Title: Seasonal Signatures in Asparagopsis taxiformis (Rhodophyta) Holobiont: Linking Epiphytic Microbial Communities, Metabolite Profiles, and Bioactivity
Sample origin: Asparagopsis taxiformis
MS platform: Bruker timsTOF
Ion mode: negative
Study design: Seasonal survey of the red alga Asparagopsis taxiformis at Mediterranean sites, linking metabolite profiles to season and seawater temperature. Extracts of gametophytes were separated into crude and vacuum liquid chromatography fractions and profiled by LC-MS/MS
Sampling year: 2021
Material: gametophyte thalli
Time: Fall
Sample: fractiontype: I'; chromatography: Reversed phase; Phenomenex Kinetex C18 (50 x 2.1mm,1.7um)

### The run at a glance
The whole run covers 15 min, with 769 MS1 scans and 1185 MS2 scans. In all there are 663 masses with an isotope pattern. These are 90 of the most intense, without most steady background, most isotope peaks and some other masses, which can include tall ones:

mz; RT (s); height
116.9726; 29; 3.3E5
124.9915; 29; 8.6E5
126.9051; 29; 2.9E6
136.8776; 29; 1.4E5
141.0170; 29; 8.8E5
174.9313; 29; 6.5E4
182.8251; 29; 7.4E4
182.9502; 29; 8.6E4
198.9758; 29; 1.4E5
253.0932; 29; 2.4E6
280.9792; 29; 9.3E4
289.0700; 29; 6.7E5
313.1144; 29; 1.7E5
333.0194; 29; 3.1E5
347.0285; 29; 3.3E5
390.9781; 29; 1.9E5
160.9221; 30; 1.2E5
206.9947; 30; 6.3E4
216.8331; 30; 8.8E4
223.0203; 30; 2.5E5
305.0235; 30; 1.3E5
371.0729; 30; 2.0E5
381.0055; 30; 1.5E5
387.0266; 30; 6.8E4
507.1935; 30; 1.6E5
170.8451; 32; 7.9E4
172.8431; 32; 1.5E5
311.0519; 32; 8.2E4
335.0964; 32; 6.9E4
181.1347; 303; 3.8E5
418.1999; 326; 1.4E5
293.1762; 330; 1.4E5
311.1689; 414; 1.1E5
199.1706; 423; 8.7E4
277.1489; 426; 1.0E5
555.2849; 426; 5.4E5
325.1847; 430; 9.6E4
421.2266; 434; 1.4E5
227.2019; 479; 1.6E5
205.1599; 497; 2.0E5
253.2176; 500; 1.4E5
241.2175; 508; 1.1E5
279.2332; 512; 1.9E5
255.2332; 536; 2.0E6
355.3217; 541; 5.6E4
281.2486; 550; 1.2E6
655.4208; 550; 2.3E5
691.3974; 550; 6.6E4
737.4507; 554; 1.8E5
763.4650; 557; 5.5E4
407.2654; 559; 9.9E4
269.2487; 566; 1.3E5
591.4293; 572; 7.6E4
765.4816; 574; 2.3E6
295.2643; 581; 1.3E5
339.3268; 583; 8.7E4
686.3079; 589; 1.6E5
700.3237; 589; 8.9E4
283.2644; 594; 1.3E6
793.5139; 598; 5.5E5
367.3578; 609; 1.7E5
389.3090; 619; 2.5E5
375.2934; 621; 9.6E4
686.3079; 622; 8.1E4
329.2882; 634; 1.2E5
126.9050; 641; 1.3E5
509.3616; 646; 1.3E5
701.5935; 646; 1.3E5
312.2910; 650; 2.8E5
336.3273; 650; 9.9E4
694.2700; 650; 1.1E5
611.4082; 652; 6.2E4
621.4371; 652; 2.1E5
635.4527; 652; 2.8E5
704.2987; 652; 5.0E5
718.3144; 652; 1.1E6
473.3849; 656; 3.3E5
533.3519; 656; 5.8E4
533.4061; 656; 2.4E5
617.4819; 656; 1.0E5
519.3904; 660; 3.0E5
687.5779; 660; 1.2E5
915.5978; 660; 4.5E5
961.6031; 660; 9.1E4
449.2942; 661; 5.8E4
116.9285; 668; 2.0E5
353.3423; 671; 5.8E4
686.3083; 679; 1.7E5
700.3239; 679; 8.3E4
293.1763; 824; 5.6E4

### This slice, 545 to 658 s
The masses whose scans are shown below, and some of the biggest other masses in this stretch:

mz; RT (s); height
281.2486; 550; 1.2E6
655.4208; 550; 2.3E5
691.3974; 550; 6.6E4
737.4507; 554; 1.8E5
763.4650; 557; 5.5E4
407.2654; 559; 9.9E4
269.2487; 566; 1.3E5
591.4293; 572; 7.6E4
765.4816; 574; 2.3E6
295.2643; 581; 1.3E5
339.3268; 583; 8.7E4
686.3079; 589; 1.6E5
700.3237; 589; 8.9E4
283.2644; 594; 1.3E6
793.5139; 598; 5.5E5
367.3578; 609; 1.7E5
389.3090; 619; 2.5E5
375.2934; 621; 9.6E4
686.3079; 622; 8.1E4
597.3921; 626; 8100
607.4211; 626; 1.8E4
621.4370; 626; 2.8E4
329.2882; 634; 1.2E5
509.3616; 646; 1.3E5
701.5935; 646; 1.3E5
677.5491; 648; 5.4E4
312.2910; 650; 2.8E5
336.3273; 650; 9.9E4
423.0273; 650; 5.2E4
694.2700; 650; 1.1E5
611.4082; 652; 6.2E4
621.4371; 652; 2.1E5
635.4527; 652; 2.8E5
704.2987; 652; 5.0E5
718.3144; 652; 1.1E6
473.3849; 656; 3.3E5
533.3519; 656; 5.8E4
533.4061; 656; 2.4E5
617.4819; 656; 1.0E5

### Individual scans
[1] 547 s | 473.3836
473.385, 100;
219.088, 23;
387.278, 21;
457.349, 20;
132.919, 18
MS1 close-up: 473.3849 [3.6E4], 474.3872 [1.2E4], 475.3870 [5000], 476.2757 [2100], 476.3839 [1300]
Ion formula probably C27H53O6-. Another ion of the same compound would help confirm this.

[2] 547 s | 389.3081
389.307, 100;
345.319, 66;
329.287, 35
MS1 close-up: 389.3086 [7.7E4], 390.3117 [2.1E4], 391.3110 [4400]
The ion is C25H41O3-. A better scan would help confirm this.

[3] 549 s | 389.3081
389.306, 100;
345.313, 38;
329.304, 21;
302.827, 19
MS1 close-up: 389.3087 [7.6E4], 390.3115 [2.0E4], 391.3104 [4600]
The ion is C25H41O3-. A better scan would help confirm this.

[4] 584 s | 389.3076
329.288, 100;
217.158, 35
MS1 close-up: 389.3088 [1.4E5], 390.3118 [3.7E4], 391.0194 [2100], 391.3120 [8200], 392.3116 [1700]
Ion formula probably C25H41O3-. A better scan would help confirm this.

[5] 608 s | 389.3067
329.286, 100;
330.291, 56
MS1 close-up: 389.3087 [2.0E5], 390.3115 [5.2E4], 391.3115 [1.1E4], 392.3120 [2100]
The ion is C25H41O3-. A better scan would help confirm this. (p = 0.96).
Ranked candidates for C23H38O [M+CH3COO]-:
- 3-heptadec-7-enylphenol, CCCCCCCCCC=CCCCCCCc1cccc(O)c1: 0.16
- none of these: 0.84
Peaks:
- 329.286: C23H37O-

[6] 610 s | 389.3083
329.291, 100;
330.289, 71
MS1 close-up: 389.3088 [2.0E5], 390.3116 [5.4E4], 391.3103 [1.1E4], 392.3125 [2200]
The ion is C25H41O3-. A better scan would help confirm this. Much of the strong signal is not assigned to this ion.

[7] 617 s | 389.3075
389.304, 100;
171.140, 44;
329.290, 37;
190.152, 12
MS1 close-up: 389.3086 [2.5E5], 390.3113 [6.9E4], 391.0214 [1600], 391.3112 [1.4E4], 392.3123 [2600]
The ion is C25H41O3-. A better scan would help confirm this.

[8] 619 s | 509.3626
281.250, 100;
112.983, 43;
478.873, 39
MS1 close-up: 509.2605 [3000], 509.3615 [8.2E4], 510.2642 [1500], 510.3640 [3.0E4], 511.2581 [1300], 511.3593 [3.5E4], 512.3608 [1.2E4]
Ion formula probably C27H54ClO6-. Another ion of the same compound would help confirm this. Much of the strong signal is not assigned to this ion.

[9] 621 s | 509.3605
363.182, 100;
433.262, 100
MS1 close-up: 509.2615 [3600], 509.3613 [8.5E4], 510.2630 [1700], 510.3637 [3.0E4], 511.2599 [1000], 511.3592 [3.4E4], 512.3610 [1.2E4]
Ion formula probably C27H54ClO6-. Another ion of the same compound would help confirm this. Much of the strong signal is not assigned to this ion.

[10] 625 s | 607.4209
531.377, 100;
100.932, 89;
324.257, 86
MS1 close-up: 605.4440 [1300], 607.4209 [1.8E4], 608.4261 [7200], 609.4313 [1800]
Ion formula probably C35H59O8-. A better scan would help confirm this. Much of the strong signal is not assigned to this ion.

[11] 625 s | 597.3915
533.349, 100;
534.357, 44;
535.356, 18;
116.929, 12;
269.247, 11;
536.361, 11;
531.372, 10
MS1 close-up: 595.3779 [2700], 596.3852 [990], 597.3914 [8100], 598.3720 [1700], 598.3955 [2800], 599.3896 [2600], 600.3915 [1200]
Tentative formulas, best first: C35H53N2O6-, score 0.32. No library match.

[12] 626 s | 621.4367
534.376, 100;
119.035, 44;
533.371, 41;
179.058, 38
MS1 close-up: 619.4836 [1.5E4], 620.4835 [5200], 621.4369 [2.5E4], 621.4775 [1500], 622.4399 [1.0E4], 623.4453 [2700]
Ion formula probably C36H61O8-. A better scan would help confirm this.

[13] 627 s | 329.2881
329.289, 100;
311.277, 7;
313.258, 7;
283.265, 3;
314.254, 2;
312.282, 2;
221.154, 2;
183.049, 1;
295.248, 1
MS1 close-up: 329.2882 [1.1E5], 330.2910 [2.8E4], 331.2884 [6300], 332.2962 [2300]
Ion formula probably C20H41OS-. A better scan would help confirm this. (p = 0.70).
Peaks:
- 295.248: C19H35S-
- 311.277: C20H39S-
- 313.258: C19H37OS-
- 329.289: C20H41OS- (precursor)

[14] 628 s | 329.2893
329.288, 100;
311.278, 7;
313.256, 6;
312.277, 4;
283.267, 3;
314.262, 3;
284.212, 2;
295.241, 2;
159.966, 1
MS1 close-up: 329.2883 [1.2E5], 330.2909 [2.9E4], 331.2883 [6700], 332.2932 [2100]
Ion formula probably C20H41OS-. A better scan would help confirm this.

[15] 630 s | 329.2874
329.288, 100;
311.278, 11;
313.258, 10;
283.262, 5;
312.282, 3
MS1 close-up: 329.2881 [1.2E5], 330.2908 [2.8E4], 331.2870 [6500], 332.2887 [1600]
Ion formula probably C20H41OS-. A better scan would help confirm this. (p = 0.70).
Peaks:
- 311.278: C20H39S-
- 313.258: C19H37OS-
- 329.288: C20H41OS- (precursor)

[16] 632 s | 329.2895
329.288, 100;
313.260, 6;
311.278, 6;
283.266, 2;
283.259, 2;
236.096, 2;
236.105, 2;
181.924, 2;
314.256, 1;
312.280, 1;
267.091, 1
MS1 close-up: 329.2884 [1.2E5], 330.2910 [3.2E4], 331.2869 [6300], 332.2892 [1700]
Ion formula probably C19H38NO3-. The selected precursor is its M+1 isotope peak.

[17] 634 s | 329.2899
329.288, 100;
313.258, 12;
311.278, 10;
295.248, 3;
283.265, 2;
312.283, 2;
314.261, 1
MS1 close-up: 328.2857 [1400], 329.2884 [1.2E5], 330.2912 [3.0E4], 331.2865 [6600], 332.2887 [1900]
Ion formula probably C19H38NO3-. The selected precursor is its M+1 isotope peak.

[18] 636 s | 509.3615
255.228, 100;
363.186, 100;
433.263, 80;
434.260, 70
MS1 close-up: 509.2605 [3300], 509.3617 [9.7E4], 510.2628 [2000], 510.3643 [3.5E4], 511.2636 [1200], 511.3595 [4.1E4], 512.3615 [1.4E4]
Ion formula probably C33H49O4-. A better scan would help confirm this. Much of the strong signal is not assigned to this ion.

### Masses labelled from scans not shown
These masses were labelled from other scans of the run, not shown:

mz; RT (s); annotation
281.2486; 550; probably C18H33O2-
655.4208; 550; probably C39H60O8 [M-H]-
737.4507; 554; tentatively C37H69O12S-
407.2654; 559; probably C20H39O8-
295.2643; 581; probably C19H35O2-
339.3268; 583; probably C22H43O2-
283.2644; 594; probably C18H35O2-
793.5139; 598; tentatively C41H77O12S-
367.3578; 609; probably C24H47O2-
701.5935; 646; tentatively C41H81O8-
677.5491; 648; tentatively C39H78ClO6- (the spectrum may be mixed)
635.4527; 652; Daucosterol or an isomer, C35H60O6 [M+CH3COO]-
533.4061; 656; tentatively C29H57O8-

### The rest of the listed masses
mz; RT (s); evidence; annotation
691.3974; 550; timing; probably [M+Cl]- of the molecule that gives 655.4208 (C39H60O8)
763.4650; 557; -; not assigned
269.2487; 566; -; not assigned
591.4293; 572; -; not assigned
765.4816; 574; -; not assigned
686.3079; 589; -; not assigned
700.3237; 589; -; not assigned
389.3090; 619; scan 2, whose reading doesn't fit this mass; not assigned
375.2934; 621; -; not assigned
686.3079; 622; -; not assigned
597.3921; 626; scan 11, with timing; probably [M+Cl]- of the molecule that gives 621.4370 (tentatively C34H58O6)
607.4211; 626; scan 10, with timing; probably [M+HCOO]- of the molecule that gives 621.4370 (tentatively C34H58O6)
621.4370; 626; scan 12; tentatively C36H61O8-, which with 607.4211 and 597.3921 fits [M+CH3COO]- of C34H58O6
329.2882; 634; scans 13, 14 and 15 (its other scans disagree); tentatively C20H41OS-
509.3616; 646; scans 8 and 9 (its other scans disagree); tentatively C27H54ClO6- (the spectrum may be mixed)
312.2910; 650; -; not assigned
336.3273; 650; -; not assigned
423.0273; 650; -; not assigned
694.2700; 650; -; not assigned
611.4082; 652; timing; probably [M+Cl]- of the molecule that gives 635.4527 (Daucosterol or an isomer)
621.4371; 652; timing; probably [M+HCOO]- of the molecule that gives 635.4527 (Daucosterol or an isomer)
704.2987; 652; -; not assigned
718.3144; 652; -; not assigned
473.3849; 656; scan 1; tentatively C27H53O6-
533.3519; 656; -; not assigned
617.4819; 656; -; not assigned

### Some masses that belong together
- At 550 s, 2 masses probably come from one molecule, C39H60O8: 655.4208 [M-H]- and 691.3974 [M+Cl]-.
- At 626 s, 3 masses probably come from one molecule, C34H58O6: 621.4370 [M+CH3COO]-, 607.4211 [M+HCOO]- and 597.3921 [M+Cl]-.
- At 652 s, 3 masses probably come from one molecule, Daucosterol or an isomer (C35H60O6): 635.4527 [M+CH3COO]-, 621.4371 [M+HCOO]- and 611.4082 [M+Cl]-.